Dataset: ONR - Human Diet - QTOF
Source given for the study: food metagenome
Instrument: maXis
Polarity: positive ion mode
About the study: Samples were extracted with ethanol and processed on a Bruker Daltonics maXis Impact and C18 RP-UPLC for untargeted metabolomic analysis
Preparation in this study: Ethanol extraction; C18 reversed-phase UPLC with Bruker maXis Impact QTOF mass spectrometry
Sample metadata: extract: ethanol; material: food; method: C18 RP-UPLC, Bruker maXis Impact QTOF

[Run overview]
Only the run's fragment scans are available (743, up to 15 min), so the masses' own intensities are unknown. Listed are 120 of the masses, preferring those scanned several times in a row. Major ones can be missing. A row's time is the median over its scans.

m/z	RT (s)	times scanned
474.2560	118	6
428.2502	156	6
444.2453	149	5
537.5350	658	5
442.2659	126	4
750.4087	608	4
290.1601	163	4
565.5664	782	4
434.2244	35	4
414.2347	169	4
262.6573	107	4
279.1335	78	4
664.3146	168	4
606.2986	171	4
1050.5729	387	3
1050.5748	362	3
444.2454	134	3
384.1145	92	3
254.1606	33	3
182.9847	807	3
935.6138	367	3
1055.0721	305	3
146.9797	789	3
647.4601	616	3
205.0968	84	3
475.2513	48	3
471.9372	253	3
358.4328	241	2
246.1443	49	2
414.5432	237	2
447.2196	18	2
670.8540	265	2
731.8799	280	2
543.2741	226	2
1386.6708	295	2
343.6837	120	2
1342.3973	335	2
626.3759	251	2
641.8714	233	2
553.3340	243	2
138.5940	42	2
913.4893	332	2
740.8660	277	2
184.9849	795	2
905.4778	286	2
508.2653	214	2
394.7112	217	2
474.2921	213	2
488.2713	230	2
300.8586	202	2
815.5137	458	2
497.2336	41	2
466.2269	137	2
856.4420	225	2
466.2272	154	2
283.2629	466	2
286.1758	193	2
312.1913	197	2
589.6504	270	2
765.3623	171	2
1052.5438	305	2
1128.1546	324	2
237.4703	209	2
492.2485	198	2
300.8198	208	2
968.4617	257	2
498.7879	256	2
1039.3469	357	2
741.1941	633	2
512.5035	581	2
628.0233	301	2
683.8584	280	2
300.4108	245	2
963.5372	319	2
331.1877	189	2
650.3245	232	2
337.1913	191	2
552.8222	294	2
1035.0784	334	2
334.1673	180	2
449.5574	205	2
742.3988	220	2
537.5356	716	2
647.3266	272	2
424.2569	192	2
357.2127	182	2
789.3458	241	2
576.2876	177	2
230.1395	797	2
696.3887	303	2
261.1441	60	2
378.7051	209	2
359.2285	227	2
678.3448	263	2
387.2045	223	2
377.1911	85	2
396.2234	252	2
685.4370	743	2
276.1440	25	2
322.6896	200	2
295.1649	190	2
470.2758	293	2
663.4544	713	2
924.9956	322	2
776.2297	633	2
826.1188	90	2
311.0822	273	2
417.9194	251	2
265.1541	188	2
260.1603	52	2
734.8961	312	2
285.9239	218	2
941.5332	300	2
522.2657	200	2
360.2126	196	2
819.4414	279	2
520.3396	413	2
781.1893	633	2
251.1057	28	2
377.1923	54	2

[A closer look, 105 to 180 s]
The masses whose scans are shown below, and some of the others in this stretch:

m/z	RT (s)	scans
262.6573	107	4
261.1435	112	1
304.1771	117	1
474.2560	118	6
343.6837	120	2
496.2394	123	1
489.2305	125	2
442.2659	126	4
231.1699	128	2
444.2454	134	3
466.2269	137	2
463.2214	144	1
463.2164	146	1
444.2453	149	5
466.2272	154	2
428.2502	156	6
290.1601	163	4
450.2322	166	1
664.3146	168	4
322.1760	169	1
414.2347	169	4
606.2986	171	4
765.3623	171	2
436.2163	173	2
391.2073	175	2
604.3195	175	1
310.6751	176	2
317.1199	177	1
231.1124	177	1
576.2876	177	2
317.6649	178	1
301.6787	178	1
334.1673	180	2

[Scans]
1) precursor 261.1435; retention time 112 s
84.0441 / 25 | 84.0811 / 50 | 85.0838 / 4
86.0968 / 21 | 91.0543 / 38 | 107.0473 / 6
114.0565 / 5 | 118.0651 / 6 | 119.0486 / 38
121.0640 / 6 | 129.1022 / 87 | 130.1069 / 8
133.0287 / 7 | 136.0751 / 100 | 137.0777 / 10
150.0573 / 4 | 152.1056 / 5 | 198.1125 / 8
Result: C11H21N2O5+; most likely C11H20N2O5 as [M+H]+. No structure assigned. Class: Carboxylic acids and derivatives.
Peaks:
  m/z 198.1125 C10H16NO3+ loss of CH5NO2
  m/z 152.1056 C9H14NO+ loss of C2H7NO4
  m/z 136.0751 C8H10NO+
  m/z 133.0287 C8H5O2+
  m/z 129.1022 C6H13N2O+ loss of C5H8O4
  m/z 121.0640 C8H9O+
  m/z 119.0486 C8H7O+
  m/z 118.0651 C8H8N+
  m/z 91.0543 C7H7+
  m/z 86.0968 C5H12N+ loss of C6H9NO5
  m/z 84.0811 C5H10N+ loss of C6H11NO5
  m/z 84.0441 C4H6NO+ loss of C7H15NO4

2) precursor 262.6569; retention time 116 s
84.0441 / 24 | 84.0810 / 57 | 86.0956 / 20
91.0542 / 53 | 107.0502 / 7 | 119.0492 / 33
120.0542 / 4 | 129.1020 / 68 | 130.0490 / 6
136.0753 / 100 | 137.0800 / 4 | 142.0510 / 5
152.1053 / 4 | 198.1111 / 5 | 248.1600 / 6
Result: No annotation.

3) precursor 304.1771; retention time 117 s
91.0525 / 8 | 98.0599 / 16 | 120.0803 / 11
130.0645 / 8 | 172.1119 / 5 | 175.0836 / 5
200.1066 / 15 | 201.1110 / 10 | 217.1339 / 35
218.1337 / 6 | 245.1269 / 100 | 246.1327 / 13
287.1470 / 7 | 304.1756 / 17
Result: [M+H]+ of C15H21N5O2; a weak lead is N=C(N)NCCCC1NC(=O)C(Cc2ccccc2)NC1=O or something close to it. Class: Carboxylic acids and derivatives.
Peaks:
  m/z 304.1756 precursor
  m/z 245.1269 C14H17N2O2+ loss of CH5N3
  m/z 217.1339 C13H17N2O+ loss of C2H5N3O
  m/z 200.1066 C13H14NO+ loss of C2H8N4O
  m/z 172.1119 C12H14N+ loss of C3H8N4O2
  m/z 130.0645 C9H8N+ loss of C6H14N4O2
  m/z 98.0599 C5H8NO+

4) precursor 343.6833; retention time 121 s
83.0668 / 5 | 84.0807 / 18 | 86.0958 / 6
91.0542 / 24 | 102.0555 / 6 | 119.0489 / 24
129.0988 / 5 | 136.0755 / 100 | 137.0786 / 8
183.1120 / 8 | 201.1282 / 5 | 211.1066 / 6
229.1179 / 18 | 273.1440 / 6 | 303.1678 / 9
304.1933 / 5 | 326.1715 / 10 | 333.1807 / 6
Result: Small ions: 102.0555 C4H8NO2+, 91.0542 C7H7+, 86.0958 C5H12N+, 84.0807 C5H10N+.

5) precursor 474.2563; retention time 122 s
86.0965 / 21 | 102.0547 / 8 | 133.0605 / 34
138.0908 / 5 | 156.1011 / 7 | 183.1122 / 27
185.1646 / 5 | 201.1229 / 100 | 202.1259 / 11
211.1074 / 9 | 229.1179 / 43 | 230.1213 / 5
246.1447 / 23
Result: Ion formula C20H36N5O8+; adduct and structure open.
Peaks:
  m/z 246.1447 C10H20N3O4+
  m/z 229.1179 C10H17N2O4+
  m/z 211.1074 C10H15N2O3+
  m/z 201.1229 C9H17N2O3+
  m/z 185.1646 C10H21N2O+
  m/z 183.1122 C9H15N2O2+
  m/z 156.1011 C8H14NO2+
  m/z 138.0908 C8H12NO+
  m/z 133.0605 C4H9N2O3+
  m/z 102.0547 C4H8NO2+
  m/z 86.0965 C5H12N+

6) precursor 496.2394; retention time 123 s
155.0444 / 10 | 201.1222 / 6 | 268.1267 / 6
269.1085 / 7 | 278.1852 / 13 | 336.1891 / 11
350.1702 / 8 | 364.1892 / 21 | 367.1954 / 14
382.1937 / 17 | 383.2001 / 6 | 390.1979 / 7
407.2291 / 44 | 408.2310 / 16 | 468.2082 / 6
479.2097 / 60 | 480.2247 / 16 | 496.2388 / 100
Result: C20H35N5NaO8+; most likely C20H35N5O8 as [M+Na]+. No structure assigned.
Peaks:
  m/z 496.2388 precursor
  m/z 479.2097 C20H32N4NaO8+ loss of NH3
  m/z 407.2291 C20H31N4O5+
  m/z 350.1702 C17H24N3O5+
  m/z 201.1222 C9H17N2O3+
  m/z 155.0444 C6H7N2O3+

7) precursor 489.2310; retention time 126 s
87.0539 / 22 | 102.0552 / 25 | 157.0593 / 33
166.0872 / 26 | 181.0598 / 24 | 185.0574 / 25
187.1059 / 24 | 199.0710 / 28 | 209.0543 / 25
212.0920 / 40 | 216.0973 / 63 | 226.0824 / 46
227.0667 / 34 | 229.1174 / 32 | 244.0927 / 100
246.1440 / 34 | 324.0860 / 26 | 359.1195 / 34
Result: [M+H]+ of C19H32N6O9; a weak lead is CCC(C)C(NC(=O)C(CC(N)=O)NC(=O)C(CCC(=O)O)NC(=O)C(N)CC(N)=O)C(=O)O or something close to it.
Chance of each structure for C19H32N6O9 [M+H]+:
  0.25 CCC(C)C(NC(=O)C(CC(N)=O)NC(=O)C(CCC(=O)O)NC(=O)C(N)CC(N)=O)C(=O)O
  0.08 CC(C)CC(NC(=O)C(CC(N)=O)NC(=O)C(CCC(=O)O)NC(=O)C(N)CC(N)=O)C(=O)O (in silico)
  0.67 none of these
Peaks:
  m/z 359.1195 C13H19N4O8+ loss of C6H14N2O
  m/z 246.1440 C10H20N3O4+
  m/z 244.0927 C9H14N3O5+
  m/z 226.0824 C9H12N3O4+
  m/z 216.0973 C8H14N3O4+
  m/z 209.0543 C9H9N2O4+
  m/z 181.0598 C8H9N2O3+
  m/z 157.0593 C6H9N2O3+
  m/z 102.0552 C4H8NO2+

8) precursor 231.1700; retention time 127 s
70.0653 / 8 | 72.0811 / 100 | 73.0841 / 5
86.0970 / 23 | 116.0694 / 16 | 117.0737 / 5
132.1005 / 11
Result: C11H23N2O3+; most likely C11H22N2O3 as [M+H]+. No structure assigned. Class: Carboxylic acids and derivatives.
Peaks:
  m/z 132.1005 C6H14NO2+ loss of C5H9NO
  m/z 116.0694 C5H10NO2+ loss of C6H13NO
  m/z 86.0970 C5H12N+ loss of C6H11NO3
  m/z 72.0811 C4H10N+ loss of C7H13NO3
  m/z 70.0653 C4H8N+ loss of C7H15NO3

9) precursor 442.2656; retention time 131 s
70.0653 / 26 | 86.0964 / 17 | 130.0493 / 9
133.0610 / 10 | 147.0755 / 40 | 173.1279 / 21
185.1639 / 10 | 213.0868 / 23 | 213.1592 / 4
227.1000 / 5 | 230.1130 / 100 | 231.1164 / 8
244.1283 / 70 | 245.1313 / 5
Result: C20H36N5O6+; most likely C20H35N5O6 as [M+H]+. No structure assigned.
Chance of each structure for C20H35N5O6 [M+H]+:
  0.08 CCC(C)C(N)C(=O)NC(C(=O)N1CCCC1C(=O)NC(CC(N)=O)C(=O)O)C(C)C (in silico)
  0.04 CC(C)CC(N)C(=O)NC(C(=O)N1CCCC1C(=O)NC(CC(N)=O)C(=O)O)C(C)C (in silico)
  0.88 none of these
Peaks:
  m/z 244.1283 C10H18N3O4+ loss of C10H18N2O2
  m/z 230.1130 C9H16N3O4+
  m/z 213.1592 C11H21N2O2+
  m/z 213.0868 C9H13N2O4+
  m/z 185.1639 C10H21N2O+
  m/z 173.1279 C8H17N2O2+
  m/z 147.0755 C5H11N2O3+
  m/z 133.0610 C4H9N2O3+
  m/z 130.0493 C5H8NO3+
  m/z 86.0964 C5H12N+
  m/z 70.0653 C4H8N+

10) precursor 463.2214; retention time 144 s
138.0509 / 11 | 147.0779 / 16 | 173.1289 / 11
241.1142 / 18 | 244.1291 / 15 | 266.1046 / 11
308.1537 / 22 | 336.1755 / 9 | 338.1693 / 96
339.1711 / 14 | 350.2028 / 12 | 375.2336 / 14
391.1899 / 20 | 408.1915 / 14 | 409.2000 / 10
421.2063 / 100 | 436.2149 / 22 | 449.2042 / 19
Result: Unassigned.

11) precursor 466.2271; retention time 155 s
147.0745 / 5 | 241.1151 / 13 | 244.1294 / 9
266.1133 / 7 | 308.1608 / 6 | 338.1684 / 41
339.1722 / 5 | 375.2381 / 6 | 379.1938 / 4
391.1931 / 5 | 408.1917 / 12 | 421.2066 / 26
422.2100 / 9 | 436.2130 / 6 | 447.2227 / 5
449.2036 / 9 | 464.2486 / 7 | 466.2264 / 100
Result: C19H33N5NaO7+; most likely C19H33N5O7 as [M+Na]+. No structure assigned.
Peaks:
  m/z 466.2264 precursor
  m/z 436.2130 C18H31N5NaO6+ loss of CH2O
  m/z 421.2066 C18H30N4NaO6+ loss of CH3NO
  m/z 391.1931 C17H28N4NaO5+ loss of C2H5NO2
  m/z 266.1133 C12H16N3O4+
  m/z 241.1151 C9H18N2NaO4+

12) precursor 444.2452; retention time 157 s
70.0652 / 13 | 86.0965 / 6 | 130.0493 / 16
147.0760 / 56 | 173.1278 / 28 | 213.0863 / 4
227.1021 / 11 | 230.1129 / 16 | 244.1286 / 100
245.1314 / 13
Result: C19H34N5O7+; most likely C19H33N5O7 as [M+H]+. No structure assigned.
Chance of each structure for C19H33N5O7 [M+H]+:
  0.13 CCC(C)C(NC(=O)C(N)CO)C(=O)N1CCCC1C(=O)NC(CCC(N)=O)C(=O)O (in silico)
  0.06 CC(C)CC(NC(=O)C(N)CO)C(=O)N1CCCC1C(=O)NC(CCC(N)=O)C(=O)O (in silico)
  0.81 none of these
Peaks:
  m/z 244.1286 C10H18N3O4+
  m/z 230.1129 C9H16N3O4+
  m/z 227.1021 C10H15N2O4+
  m/z 213.0863 C9H13N2O4+
  m/z 173.1278 C8H17N2O2+
  m/z 147.0760 C5H11N2O3+
  m/z 130.0493 C5H8NO3+
  m/z 86.0965 C5H12N+
  m/z 70.0652 C4H8N+

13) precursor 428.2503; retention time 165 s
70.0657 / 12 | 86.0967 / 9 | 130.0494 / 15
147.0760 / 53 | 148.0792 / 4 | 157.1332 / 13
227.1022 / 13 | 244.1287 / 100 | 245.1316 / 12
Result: C19H34N5O6+; most likely C19H33N5O6 as [M+H]+. No structure assigned.
Chance of each structure for C19H33N5O6 [M+H]+:
  0.10 CCC(C)C(NC(=O)C(C)N)C(=O)N1CCCC1C(=O)NC(CCC(N)=O)C(=O)O (in silico)
  0.07 CC(C)CC(NC(=O)C(C)N)C(=O)N1CCCC1C(=O)NC(CCC(N)=O)C(=O)O (in silico)
  0.83 none of these
Peaks:
  m/z 244.1287 C10H18N3O4+ loss of C9H16N2O2
  m/z 227.1022 C10H15N2O4+
  m/z 157.1332 C8H17N2O+
  m/z 147.0760 C5H11N2O3+
  m/z 130.0494 C5H8NO3+
  m/z 86.0967 C5H12N+
  m/z 70.0657 C4H8N+

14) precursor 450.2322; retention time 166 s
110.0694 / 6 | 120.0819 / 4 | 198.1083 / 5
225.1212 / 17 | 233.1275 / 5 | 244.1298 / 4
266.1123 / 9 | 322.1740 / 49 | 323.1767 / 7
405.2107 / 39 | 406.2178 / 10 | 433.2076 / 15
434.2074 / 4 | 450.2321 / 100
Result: C19H33N5NaO6+; most likely C19H33N5O6 as [M+Na]+. No structure assigned. Class: Polypeptides.
Chance of each structure for C19H33N5O6 [M+Na]+:
  0.14 CC(C)CC(NC(=O)C(C)N)C(=O)N1CCCC1C(=O)NC(CCC(N)=O)C(=O)O (in silico)
  0.05 CCC(C)C(NC(=O)C(C)N)C(=O)N1CCCC1C(=O)NC(CCC(N)=O)C(=O)O (in silico)
  0.81 none of these
Peaks:
  m/z 450.2321 precursor
  m/z 406.2178 C18H31N4NaO5+•
  m/z 405.2107 C18H30N4NaO5+ loss of CH3NO
  m/z 266.1123 C12H16N3O4+ loss of C7H17N2NaO2
  m/z 233.1275 C13H17N2O2+
  m/z 110.0694 C3H9N3Na+

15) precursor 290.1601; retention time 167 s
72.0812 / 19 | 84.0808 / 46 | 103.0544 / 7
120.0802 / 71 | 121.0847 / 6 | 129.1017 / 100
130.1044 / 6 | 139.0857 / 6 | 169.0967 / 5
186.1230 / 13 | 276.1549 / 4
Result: Small ions: 84.0808 C5H10N+, 72.0812 C4H10N+.

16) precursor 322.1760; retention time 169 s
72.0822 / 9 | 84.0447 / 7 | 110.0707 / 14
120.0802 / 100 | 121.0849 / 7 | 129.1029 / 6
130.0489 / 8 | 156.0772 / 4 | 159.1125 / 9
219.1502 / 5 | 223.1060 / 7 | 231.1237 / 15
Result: C16H24N3O4+; most likely C16H23N3O4 as [M+H]+. No structure assigned.
Chance of each structure for C16H23N3O4 [M+H]+:
  0.10 Val-Phe-Gly, CC(C)C(N)C(=O)NC(Cc1ccccc1)C(=O)NCC(=O)O
  0.90 none of these
Peaks:
  m/z 231.1237 C14H17NO2+•
  m/z 223.1060 C11H15N2O3+ loss of C5H9NO
  m/z 159.1125 C7H15N2O2+ loss of C9H9NO2
  m/z 130.0489 C5H8NO3+ loss of C11H16N2O
  m/z 110.0707 C5H8N3+
  m/z 84.0447 C4H6NO+

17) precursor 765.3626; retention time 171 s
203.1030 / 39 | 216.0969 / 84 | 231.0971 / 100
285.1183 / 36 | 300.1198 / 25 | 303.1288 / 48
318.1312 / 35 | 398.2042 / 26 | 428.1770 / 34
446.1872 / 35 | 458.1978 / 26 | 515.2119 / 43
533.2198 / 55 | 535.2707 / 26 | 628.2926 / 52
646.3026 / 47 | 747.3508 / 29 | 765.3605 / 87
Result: Precursor loses H2O to 747.3508.

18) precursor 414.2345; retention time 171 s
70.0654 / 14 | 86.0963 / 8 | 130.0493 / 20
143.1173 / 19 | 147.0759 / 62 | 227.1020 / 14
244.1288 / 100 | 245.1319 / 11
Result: C18H32N5O6+; most likely C18H31N5O6 as [M+H]+. No structure assigned. Class: Polypeptides.
Chance of each structure for C18H31N5O6 [M+H]+:
  0.06 CC(C)CC(NC(=O)CN)C(=O)N1CCCC1C(=O)NC(CCC(N)=O)C(=O)O (in silico)
  0.05 CCC(C)C(NC(=O)CN)C(=O)N1CCCC1C(=O)NC(CCC(N)=O)C(=O)O (in silico)
  0.89 none of these
Peaks:
  m/z 244.1288 C10H18N3O4+ loss of C8H14N2O2
  m/z 227.1020 C10H15N2O4+ loss of C8H17N3O2
  m/z 147.0759 C5H11N2O3+
  m/z 143.1173 C7H15N2O+
  m/z 130.0493 C5H8NO3+
  m/z 86.0963 C5H12N+
  m/z 70.0654 C4H8N+

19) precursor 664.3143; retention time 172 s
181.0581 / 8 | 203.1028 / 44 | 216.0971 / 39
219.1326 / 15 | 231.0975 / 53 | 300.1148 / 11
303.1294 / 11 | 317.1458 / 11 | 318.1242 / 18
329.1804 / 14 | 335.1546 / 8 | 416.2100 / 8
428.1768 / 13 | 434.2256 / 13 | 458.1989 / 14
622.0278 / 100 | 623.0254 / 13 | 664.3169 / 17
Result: C26H46N7O13+; most likely C26H45N7O13 as [M+H]+. No structure assigned. Class: Carboxylic acids and derivatives.
Chance of each structure for C26H45N7O13 [M+H]+:
  0.13 CC(C)CC(NC(=O)C(CO)NC(=O)C(CCC(N)=O)NC(=O)C(CO)NC(=O)C(CCC(=O)O)NC(=O)C(N)C(C)O)C(=O)O (in silico)
  0.87 none of these
Peaks:
  m/z 664.3169 precursor
  m/z 300.1148 C7H18N5O8+
  m/z 219.1326 C9H19N2O4+

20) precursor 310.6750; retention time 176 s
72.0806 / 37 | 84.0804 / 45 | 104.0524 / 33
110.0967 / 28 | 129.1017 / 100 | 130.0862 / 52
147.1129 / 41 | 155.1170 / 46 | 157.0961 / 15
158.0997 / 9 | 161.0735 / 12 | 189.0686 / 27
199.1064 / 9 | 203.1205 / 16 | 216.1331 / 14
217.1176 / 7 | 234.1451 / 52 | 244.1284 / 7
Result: Small ions: 110.0967 C7H12N+, 84.0804 C5H10N+, 72.0806 C4H10N+.

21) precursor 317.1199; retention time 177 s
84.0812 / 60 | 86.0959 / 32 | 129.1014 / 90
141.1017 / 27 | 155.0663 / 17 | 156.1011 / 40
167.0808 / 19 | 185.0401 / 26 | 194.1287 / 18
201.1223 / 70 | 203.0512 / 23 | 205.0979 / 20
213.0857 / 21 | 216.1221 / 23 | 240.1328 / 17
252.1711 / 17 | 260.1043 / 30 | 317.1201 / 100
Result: Precursor loses C6H10O5 to 155.0663. Small ions: 86.0959 C5H12N+, 84.0812 C5H10N+.

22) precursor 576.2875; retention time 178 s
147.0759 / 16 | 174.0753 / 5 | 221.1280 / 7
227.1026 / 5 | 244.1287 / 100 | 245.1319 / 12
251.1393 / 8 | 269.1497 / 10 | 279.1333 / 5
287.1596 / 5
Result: Tentative composition C24H42N5O11+.
Peaks:
  m/z 287.1596 C13H23N2O5+
  m/z 279.1333 C14H19N2O4+
  m/z 269.1497 C13H21N2O4+
  m/z 251.1393 C13H19N2O3+
  m/z 244.1287 C10H18N3O4+
  m/z 227.1026 C10H15N2O4+
  m/z 221.1280 C12H17N2O2+
  m/z 174.0753 C7H12NO4+
  m/z 147.0759 C5H11N2O3+

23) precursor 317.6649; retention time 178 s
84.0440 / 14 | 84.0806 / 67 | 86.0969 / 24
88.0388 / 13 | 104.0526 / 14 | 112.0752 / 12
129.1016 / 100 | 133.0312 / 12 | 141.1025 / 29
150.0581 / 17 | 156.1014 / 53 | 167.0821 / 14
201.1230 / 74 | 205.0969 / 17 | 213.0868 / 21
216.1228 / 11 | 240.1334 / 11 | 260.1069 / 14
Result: Small ions: 88.0388 C3H6NO2+, 86.0969 C5H12N+, 84.0806 C5H10N+, 84.0440 C4H6NO+.

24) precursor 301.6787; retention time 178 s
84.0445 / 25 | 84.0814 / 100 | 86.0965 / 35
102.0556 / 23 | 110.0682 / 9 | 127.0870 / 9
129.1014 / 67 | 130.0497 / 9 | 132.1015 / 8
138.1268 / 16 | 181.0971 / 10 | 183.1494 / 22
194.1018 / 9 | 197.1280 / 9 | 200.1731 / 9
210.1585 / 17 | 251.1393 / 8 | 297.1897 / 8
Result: Small ions: 86.0965 C5H12N+, 84.0814 C5H10N+, 84.0445 C4H6NO+.

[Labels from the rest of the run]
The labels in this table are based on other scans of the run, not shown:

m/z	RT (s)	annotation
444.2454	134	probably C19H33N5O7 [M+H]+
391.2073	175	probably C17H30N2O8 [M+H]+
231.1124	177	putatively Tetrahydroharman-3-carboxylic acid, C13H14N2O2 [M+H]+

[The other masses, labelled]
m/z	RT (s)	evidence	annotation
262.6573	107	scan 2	unknown
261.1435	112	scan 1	probably C11H20N2O5 [M+H]+
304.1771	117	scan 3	tentatively N=C(N)NCCCC1NC(=O)C(Cc2ccccc2)NC1=O or an isomer, C15H21N5O2 [M+H]+
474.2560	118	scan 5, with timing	probably [M+H]+ of the molecule that gives 496.2394 (C20H35N5O8)
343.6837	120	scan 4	unknown
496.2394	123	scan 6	probably C20H35N5O8 [M+Na]+
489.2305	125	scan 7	tentatively CCC(C)C(NC(=O)C(CC(N)=O)NC(=O)C(CCC(=O)O)NC(=O)C(N)CC(N)=O)C(=O)O or an isomer, C19H32N6O9 [M+H]+
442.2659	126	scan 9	probably C20H35N5O6 [M+H]+
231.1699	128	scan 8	probably C11H22N2O3 [M+H]+
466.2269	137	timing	probably [M+Na]+ of the molecule that gives 444.2454 (C19H33N5O7)
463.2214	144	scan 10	unknown
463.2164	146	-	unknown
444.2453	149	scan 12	probably C19H33N5O7 [M+H]+
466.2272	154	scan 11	probably C19H33N5O7 [M+Na]+
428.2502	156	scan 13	probably C19H33N5O6 [M+H]+
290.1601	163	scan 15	unknown
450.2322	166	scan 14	probably C19H33N5O6 [M+Na]+
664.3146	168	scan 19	probably C26H45N7O13 [M+H]+
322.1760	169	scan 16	probably C16H23N3O4 [M+H]+
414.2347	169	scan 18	probably C18H31N5O6 [M+H]+
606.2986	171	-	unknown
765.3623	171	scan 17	unknown
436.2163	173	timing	probably [M+Na]+ of the molecule that gives 414.2347 (C18H31N5O6)
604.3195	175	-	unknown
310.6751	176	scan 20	unknown
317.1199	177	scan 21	unknown
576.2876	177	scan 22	tentatively C24H42N5O11+
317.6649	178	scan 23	unknown
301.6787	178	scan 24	unknown
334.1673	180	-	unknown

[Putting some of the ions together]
- At 123 s, 2 masses probably come from one molecule, C20H35N5O8: 496.2394 [M+Na]+ and 474.2560 [M+H]+.
- At 134 s, 2 masses probably come from one molecule, C19H33N5O7: 444.2454 [M+H]+ and 466.2269 [M+Na]+.
- At 169 s, 2 masses probably come from one molecule, C18H31N5O6: 414.2347 [M+H]+ and 436.2163 [M+Na]+.